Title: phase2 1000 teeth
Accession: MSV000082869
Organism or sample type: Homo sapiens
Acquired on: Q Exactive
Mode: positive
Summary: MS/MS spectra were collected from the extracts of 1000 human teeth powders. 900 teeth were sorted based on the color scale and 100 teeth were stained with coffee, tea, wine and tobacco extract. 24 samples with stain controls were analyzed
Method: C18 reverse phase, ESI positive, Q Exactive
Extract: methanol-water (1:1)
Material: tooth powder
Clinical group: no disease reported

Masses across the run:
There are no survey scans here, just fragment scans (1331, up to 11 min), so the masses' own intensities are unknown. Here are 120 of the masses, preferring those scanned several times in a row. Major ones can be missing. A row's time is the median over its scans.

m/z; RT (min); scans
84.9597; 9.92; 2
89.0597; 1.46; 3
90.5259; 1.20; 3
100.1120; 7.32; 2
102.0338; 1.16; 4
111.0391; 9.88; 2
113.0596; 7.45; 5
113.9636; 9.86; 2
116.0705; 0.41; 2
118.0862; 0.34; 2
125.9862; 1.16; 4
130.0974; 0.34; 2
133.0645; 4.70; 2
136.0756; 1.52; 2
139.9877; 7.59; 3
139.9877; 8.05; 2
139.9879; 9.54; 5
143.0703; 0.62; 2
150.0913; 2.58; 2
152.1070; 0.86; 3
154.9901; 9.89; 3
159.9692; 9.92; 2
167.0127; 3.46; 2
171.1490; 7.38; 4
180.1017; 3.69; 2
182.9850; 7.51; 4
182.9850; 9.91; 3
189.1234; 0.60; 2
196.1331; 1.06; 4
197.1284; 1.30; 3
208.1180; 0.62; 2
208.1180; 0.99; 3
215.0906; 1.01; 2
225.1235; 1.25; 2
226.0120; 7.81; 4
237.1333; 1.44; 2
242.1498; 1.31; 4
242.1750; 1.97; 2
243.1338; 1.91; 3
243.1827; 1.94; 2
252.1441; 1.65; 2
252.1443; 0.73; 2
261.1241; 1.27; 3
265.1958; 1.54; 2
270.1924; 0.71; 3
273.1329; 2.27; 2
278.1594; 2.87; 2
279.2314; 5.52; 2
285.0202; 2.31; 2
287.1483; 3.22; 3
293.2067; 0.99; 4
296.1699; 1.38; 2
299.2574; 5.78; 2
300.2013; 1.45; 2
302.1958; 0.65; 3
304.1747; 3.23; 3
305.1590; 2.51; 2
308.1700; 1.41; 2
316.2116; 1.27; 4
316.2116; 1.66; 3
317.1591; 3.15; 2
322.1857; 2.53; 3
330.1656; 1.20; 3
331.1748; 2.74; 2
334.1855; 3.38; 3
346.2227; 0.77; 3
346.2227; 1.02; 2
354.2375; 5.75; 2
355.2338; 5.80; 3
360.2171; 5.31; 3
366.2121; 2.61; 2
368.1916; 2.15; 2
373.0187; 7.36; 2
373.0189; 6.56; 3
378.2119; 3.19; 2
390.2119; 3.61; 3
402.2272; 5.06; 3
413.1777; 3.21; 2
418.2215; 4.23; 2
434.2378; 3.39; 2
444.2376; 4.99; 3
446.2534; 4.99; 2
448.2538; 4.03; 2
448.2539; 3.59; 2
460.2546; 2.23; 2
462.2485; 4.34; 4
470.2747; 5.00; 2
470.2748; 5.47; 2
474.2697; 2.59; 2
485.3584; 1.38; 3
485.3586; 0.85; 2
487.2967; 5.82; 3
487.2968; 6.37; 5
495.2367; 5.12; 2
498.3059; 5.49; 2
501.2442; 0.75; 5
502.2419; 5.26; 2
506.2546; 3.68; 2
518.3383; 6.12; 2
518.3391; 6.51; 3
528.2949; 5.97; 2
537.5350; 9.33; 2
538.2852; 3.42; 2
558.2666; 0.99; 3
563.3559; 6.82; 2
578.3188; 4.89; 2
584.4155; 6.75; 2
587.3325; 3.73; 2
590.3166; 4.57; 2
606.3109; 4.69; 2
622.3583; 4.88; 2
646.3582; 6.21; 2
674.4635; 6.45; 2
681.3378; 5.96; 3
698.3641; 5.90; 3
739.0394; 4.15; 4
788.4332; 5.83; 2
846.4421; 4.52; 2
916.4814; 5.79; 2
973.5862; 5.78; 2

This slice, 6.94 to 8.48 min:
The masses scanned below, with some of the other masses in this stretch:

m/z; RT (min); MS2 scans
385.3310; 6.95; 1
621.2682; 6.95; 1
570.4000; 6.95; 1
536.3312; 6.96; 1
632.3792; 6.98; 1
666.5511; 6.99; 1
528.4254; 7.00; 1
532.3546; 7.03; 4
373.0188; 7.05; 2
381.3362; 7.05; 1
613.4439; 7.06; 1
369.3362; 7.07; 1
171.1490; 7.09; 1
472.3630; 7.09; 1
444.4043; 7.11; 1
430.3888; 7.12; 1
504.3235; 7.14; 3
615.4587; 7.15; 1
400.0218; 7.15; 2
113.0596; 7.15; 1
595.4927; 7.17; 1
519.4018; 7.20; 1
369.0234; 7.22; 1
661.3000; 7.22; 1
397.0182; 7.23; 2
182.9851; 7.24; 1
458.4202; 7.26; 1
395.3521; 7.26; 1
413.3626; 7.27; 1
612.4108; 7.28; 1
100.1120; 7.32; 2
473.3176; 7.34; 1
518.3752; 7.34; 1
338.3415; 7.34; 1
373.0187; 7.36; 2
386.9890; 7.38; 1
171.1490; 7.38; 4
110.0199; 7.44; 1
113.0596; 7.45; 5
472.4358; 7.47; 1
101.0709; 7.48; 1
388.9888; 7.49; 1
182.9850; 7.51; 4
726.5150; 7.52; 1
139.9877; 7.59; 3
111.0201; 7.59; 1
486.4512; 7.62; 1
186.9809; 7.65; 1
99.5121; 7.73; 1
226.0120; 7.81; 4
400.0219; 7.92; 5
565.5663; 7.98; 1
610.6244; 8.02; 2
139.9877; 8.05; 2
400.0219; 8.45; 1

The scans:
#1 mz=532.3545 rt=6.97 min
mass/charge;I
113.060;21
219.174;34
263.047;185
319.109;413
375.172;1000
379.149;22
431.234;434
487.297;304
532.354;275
Ion formula probably C31H48NO6+. What was isolated is the M+2 isotope of that ion.

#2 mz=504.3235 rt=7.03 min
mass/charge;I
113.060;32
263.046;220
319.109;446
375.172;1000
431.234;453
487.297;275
Tentatively CC(C)(C)c1cc2c(c(C(C)(C)C)c1)OP(=O)(O)Oc1c(cc(C(C)(C)C)cc1C(C)(C)C)C2 (C29H43O4P, [M+NH4]+). Confidence 0.63.
Peak assignments:
  263.046 C13H12O4P+
  319.109 C17H20O4P+
  375.172 C21H28O4P+
  431.234 C25H36O4P+
  487.297 C29H44O4P+
Possible structures for C29H43O4P [M+NH4]+ (probability):
  CC(C)(C)c1cc2c(c(C(C)(C)C)c1)OP(=O)(O)Oc1c(cc(C(C)(C)C)cc1C(C)(C)C)C2: 63%
  not listed: 37%

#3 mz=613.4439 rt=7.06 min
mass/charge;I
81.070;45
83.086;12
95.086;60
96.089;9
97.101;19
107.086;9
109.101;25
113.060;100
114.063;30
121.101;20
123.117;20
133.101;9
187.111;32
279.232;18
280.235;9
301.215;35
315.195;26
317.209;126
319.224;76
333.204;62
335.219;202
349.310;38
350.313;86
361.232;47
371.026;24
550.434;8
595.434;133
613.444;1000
Ion formula probably C36H62NaO6+. Confidence 0.63.
Peak assignments:
  81.070 C6H9+
  83.086 C6H11+
  95.086 C7H11+
  97.101 C7H13+
  107.086 C8H11+
  109.101 C8H13+
  113.060 C6H9O2+
  121.101 C9H13+
  123.117 C9H15+
  133.101 C10H13+
  187.111 C13H15O+
  279.232 C18H31O2+
  301.215 C18H30NaO2+
  315.195 C20H27O3+
  317.209 C18H30NaO3+
  319.224 C18H32NaO3+
  333.204 C18H30NaO4+
  335.219 C18H32NaO4+
  349.310 C23H41O2+
  595.434 C36H60NaO5+
  613.444 C36H62NaO6+ precursor

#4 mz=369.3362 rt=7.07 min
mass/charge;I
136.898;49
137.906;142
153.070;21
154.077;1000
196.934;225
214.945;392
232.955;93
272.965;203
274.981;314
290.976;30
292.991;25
Ion formula probably C23H45O3+. This scan alone may not settle the call.

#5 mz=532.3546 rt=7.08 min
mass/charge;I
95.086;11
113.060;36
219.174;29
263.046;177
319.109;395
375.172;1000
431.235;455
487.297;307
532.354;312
Losses from the precursor: C2H7N to 487.297. Tentative formulas, best first: C31H51NO4P+ 0.41.

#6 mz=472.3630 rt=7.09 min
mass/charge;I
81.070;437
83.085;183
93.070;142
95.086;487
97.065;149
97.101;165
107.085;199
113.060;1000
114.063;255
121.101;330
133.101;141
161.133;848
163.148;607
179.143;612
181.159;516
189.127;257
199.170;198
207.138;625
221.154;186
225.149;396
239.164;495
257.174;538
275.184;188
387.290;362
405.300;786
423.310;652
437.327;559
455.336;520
Ion formula probably C26H50NO6+. Confidence 0.82.
Peak assignments:
  81.070 C6H9+
  83.085 C6H11+
  93.070 C7H9+
  95.086 C7H11+
  97.065 C6H9O+
  97.101 C7H13+
  107.085 C8H11+
  113.060 C6H9O2+
  121.101 C9H13+
  133.101 C10H13+
  161.133 C12H17+
  163.148 C12H19+
  179.143 C12H19O+
  181.159 C12H21O+
  189.127 C13H17O+
  199.170 C12H23O2+
  207.138 C13H19O2+
  221.154 C14H21O2+
  225.149 C13H21O3+
  239.164 C14H23O3+
  257.174 C14H25O4+
  275.184 C14H27O5+
  387.290 C25H39O3+
  405.300 C25H41O4+
  423.310 C25H43O5+
  437.327 C26H45O5+
  455.336 C26H47O6+

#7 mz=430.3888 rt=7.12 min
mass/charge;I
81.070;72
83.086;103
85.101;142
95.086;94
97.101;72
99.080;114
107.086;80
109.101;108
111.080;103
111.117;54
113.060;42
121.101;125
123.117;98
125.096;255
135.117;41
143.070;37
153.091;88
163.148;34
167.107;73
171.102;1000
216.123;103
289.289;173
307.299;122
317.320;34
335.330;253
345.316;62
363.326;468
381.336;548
Ion C25H52NO4+, likely [M+NH4]+ of C25H48O4; structure open. Confidence 0.98.
Peak assignments:
  81.070 C6H9+
  83.086 C6H11+
  85.101 C6H13+
  95.086 C7H11+
  97.101 C7H13+
  99.080 C6H11O+
  107.086 C8H11+
  109.101 C8H13+
  111.080 C7H11O+
  111.117 C8H15+
  113.060 C6H9O2+
  121.101 C9H13+
  123.117 C9H15+
  125.096 C8H13O+
  135.117 C10H15+
  153.091 C9H13O2+
  167.107 C10H15O2+
  171.102 C9H15O3+
  335.330 C23H43O+
  345.316 C24H41O+
  363.326 C24H43O2+
  381.336 C24H45O3+

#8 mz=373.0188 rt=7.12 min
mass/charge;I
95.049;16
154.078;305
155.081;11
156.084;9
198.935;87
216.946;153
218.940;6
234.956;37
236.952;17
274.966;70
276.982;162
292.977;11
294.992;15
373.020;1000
Reads as inorganic or metal-containing ion. Confidence 0.80.

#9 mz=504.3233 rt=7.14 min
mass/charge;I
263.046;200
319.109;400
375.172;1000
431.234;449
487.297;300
Tentatively CC(C)(C)c1cc2c(c(C(C)(C)C)c1)OP(=O)(O)Oc1c(cc(C(C)(C)C)cc1C(C)(C)C)C2 (C29H43O4P, [M+NH4]+). Confidence 0.63.
Peak assignments:
  263.046 C13H12O4P+
  319.109 C17H20O4P+
  375.172 C21H28O4P+
  431.234 C25H36O4P+
  487.297 C29H44O4P+
Possible structures for C29H43O4P [M+NH4]+ (probability):
  CC(C)(C)c1cc2c(c(C(C)(C)C)c1)OP(=O)(O)Oc1c(cc(C(C)(C)C)cc1C(C)(C)C)C2: 63%
  not listed: 37%

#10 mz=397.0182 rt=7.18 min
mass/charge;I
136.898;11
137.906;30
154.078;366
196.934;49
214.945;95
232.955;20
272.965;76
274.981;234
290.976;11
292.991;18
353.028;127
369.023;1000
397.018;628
Losses from the precursor: CO to 369.023, CO2 to 353.028. Tentative formulas, best first: C19H14BrN2O3+ 0.18.

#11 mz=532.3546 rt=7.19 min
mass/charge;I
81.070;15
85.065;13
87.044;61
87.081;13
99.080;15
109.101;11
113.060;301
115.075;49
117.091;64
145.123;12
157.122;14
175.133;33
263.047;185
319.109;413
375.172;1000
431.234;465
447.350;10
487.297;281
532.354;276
Losses from the precursor: C2H7N to 487.297. Fragments with one fitting formula: 117.091 C6H13O2+, 113.060 C6H9O2+, 87.044 C4H7O2+. Tentative formulas, best first: C31H51NO4P+ 0.39.

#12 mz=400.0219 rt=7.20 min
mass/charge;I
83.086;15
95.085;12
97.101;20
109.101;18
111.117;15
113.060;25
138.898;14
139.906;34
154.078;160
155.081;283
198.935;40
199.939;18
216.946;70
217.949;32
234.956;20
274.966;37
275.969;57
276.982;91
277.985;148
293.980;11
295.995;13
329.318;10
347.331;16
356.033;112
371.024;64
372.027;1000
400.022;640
Losses from the precursor: CO to 372.027, CO2 to 356.033.

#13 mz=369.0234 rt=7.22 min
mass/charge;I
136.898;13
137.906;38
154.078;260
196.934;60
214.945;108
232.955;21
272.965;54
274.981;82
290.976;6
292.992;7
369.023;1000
Reads as inorganic or metal-containing ion. Confidence 0.80.

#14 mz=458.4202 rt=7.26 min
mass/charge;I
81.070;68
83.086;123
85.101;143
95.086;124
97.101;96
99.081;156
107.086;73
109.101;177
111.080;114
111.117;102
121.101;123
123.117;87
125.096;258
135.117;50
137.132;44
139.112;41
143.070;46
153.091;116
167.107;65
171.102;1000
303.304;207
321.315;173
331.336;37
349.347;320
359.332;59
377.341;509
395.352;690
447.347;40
Ion C27H56NO4+, likely [M+NH4]+ of C27H52O4; structure open. Confidence 0.98.
Peak assignments:
  81.070 C6H9+
  83.086 C6H11+
  85.101 C6H13+
  95.086 C7H11+
  97.101 C7H13+
  99.081 C6H11O+
  107.086 C8H11+
  109.101 C8H13+
  111.080 C7H11O+
  111.117 C8H15+
  121.101 C9H13+
  123.117 C9H15+
  125.096 C8H13O+
  135.117 C10H15+
  137.132 C10H17+
  139.112 C9H15O+
  143.070 C7H11O3+
  153.091 C9H13O2+
  167.107 C10H15O2+
  171.102 C9H15O3+
  349.347 C24H45O+
  359.332 C25H43O+
  377.341 C25H45O2+
  395.352 C25H47O3+

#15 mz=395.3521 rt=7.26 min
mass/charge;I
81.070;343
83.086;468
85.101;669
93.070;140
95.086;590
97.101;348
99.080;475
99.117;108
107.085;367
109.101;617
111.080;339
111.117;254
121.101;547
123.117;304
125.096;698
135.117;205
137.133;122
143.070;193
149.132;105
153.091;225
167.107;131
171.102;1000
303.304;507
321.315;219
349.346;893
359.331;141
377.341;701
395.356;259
Ion formula C25H47O3+; adduct and structure open. Confidence 0.96.
Peak assignments:
  81.070 C6H9+
  83.086 C6H11+
  85.101 C6H13+
  93.070 C7H9+
  95.086 C7H11+
  97.101 C7H13+
  99.080 C6H11O+
  99.117 C7H15+
  107.085 C8H11+
  109.101 C8H13+
  111.080 C7H11O+
  111.117 C8H15+
  121.101 C9H13+
  123.117 C9H15+
  125.096 C8H13O+
  135.117 C10H15+
  137.133 C10H17+
  143.070 C7H11O3+
  149.132 C11H17+
  153.091 C9H13O2+
  167.107 C10H15O2+
  171.102 C9H15O3+
  303.304 C22H39+
  321.315 C22H41O+
  349.346 C24H45O+
  359.331 C25H43O+
  377.341 C25H45O2+
  395.356 C25H47O3+ precursor

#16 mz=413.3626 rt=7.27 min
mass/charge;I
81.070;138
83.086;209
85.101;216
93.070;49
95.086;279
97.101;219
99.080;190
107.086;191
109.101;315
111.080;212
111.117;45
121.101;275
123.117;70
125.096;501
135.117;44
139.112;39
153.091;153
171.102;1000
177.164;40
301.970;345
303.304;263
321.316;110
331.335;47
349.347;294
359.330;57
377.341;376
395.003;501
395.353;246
Ion C25H49O4+, likely [M+H]+ of C25H48O4; structure open. Confidence 0.93.
Peak assignments:
  81.070 C6H9+
  83.086 C6H11+
  85.101 C6H13+
  93.070 C7H9+
  95.086 C7H11+
  97.101 C7H13+
  99.080 C6H11O+
  107.086 C8H11+
  109.101 C8H13+
  111.080 C7H11O+
  111.117 C8H15+
  121.101 C9H13+
  123.117 C9H15+
  125.096 C8H13O+
  135.117 C10H15+
  153.091 C9H13O2+
  171.102 C9H15O3+
  177.164 C13H21+
  303.304 C22H39+
  321.316 C22H41O+
  331.335 C24H43+
  349.347 C24H45O+
  359.330 C25H43O+
  377.341 C25H45O2+
  395.353 C25H47O3+

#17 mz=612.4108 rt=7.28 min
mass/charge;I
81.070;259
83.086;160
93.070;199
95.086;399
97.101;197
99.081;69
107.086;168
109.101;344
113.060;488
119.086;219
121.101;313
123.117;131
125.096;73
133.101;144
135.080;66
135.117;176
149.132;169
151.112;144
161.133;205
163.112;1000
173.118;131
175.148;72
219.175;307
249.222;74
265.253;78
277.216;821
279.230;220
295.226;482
Ion formula probably C33H58NO9+. Confidence 0.60.
Peak assignments:
  81.070 C6H9+
  83.086 C6H11+
  93.070 C7H9+
  95.086 C7H11+
  97.101 C7H13+
  99.081 C6H11O+
  107.086 C8H11+
  109.101 C8H13+
  113.060 C6H9O2+
  119.086 C9H11+
  121.101 C9H13+
  123.117 C9H15+
  125.096 C8H13O+
  133.101 C10H13+
  135.080 C9H11O+
  135.117 C10H15+
  149.132 C11H17+
  151.112 C10H15O+
  161.133 C12H17+
  163.112 C11H15O+
  173.118 C9H17O3+
  175.148 C13H19+
  219.175 C15H23O+
  249.222 C17H29O+
  265.253 C18H33O+
  277.216 C18H29O2+
  295.226 C18H31O3+

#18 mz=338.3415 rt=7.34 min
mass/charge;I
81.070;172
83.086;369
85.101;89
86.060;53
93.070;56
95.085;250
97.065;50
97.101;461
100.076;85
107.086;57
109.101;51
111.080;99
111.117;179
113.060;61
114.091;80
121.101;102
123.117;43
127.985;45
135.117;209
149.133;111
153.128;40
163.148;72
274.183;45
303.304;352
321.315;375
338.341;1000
[M+H]+ of FA 22:1 amide, C22H43NO. Confidence 0.95.
Peak assignments:
  81.070 C6H9+
  83.086 C6H11+
  85.101 C6H13+
  86.060 C4H8NO+
  93.070 C7H9+
  95.085 C7H11+
  97.065 C6H9O+
  97.101 C7H13+
  100.076 C5H10NO+
  107.086 C8H11+
  109.101 C8H13+
  111.080 C7H11O+
  111.117 C8H15+
  114.091 C6H12NO+
  121.101 C9H13+
  123.117 C9H15+
  135.117 C10H15+
  149.133 C11H17+
  153.128 C10H17O+
  163.148 C12H19+
  303.304 C22H39+
  321.315 C22H41O+
  338.341 C22H44NO+ precursor

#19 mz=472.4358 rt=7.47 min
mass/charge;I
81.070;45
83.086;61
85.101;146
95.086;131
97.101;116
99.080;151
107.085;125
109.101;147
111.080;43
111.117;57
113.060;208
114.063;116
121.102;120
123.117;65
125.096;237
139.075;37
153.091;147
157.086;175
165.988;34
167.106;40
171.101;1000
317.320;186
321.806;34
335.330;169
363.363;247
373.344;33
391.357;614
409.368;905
Ion C28H58NO4+, likely [M+NH4]+ of C28H54O4; structure open. Confidence 0.96.
Peak assignments:
  81.070 C6H9+
  83.086 C6H11+
  85.101 C6H13+
  95.086 C7H11+
  97.101 C7H13+
  99.080 C6H11O+
  107.085 C8H11+
  109.101 C8H13+
  111.080 C7H11O+
  111.117 C8H15+
  113.060 C6H9O2+
  121.102 C9H13+
  123.117 C9H15+
  125.096 C8H13O+
  153.091 C9H13O2+
  157.086 C8H13O3+
  171.101 C9H15O3+
  363.363 C25H47O+
  391.357 C26H47O2+
  409.368 C26H49O3+

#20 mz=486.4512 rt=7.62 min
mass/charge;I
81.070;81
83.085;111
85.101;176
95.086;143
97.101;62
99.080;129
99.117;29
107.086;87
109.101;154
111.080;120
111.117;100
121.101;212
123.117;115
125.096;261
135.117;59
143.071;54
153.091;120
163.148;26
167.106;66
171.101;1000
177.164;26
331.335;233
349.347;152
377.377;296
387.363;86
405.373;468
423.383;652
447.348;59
Ion C29H60NO4+, likely [M+NH4]+ of C29H56O4; structure open. Confidence 0.97. Likely class: Fatty Acyls.
Peak assignments:
  81.070 C6H9+
  83.085 C6H11+
  85.101 C6H13+
  95.086 C7H11+
  97.101 C7H13+
  99.080 C6H11O+
  107.086 C8H11+
  109.101 C8H13+
  111.080 C7H11O+
  111.117 C8H15+
  121.101 C9H13+
  123.117 C9H15+
  125.096 C8H13O+
  135.117 C10H15+
  143.071 C7H11O3+
  153.091 C9H13O2+
  167.106 C10H15O2+
  171.101 C9H15O3+
  377.377 C26H49O+
  387.363 C27H47O+
  405.373 C27H49O2+
  423.383 C27H51O3+

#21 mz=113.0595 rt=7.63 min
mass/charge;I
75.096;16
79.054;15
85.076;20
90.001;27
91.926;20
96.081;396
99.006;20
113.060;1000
Ion C6H9O2+, likely [M+H]+ of C6H8O2; structure open.

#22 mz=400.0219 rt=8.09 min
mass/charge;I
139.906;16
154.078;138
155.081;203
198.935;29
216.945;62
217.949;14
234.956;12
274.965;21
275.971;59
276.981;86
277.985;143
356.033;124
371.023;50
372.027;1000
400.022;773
Losses from the precursor: CO to 372.027, CO2 to 356.033.

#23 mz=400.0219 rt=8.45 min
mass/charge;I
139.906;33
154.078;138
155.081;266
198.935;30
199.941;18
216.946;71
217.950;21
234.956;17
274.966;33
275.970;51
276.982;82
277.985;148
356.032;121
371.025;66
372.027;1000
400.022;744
Losses from the precursor: CO to 372.027, CO2 to 356.032.

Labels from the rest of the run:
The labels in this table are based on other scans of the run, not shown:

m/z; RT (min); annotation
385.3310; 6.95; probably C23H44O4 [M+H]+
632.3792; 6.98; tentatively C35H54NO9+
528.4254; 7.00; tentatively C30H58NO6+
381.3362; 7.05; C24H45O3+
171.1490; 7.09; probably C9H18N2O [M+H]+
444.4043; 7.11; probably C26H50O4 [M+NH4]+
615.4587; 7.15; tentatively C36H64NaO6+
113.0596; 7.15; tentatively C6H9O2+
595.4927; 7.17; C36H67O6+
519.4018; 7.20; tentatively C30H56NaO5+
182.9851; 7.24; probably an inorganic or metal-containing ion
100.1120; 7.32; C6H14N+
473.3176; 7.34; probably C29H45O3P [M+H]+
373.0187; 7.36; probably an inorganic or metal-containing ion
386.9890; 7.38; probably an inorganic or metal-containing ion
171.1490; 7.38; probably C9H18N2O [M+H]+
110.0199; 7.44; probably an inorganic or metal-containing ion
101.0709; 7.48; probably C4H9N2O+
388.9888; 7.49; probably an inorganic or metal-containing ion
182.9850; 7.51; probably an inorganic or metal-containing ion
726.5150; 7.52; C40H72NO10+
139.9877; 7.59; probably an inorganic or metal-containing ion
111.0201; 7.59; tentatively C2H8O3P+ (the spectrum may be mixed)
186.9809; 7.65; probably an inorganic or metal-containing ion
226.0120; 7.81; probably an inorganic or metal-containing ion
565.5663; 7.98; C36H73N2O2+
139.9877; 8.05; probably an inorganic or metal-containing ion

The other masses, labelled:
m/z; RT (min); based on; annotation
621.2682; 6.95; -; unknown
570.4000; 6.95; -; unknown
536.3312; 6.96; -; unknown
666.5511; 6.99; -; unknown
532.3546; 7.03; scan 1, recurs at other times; perhaps an isotope peak of C31H48NO6+ (perhaps background, or a peak's tail)
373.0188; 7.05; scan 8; probably an inorganic or metal-containing ion
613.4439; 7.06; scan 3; tentatively C36H62NaO6+
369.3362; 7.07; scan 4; tentatively C23H45O3+
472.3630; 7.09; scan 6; tentatively C26H50NO6+
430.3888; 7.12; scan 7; probably C25H48O4 [M+NH4]+
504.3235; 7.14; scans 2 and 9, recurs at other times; tentatively CC(C)(C)c1cc2c(c(C(C)(C)C)c1)OP(=O)(O)Oc1c(cc(C(C)(C)C)cc1C(C)(C)C)C2, C29H43O4P [M+NH4]+, usually a lab contaminant (perhaps background, or a peak's tail)
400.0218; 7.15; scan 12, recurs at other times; unknown (perhaps background, or a peak's tail)
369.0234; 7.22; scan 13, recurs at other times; probably an inorganic or metal-containing ion (perhaps background, or a peak's tail)
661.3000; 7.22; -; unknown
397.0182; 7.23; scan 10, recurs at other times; unknown (perhaps background, or a peak's tail)
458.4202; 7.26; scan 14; probably C27H52O4 [M+NH4]+
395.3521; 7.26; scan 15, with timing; probably [M+H-H2O]+ of the molecule that gives 413.3626 (C25H48O4)
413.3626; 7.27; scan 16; probably C25H48O4 [M+H]+
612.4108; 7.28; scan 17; tentatively C33H58NO9+
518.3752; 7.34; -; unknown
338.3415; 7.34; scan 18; FA 22:1 amide, C22H43NO [M+H]+, usually a lab contaminant
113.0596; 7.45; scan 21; probably C6H8O2 [M+H]+
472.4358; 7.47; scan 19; probably C28H54O4 [M+NH4]+
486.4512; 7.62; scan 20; probably C29H56O4 [M+NH4]+
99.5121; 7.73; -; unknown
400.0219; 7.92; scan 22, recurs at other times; unknown (perhaps background, or a peak's tail)
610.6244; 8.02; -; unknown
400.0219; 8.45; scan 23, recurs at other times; unknown (perhaps background, or a peak's tail)

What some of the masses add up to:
- At 7.27 min, 2 masses probably come from one molecule, C25H48O4: 413.3626 [M+H]+ and 395.3521 [M+H-H2O]+.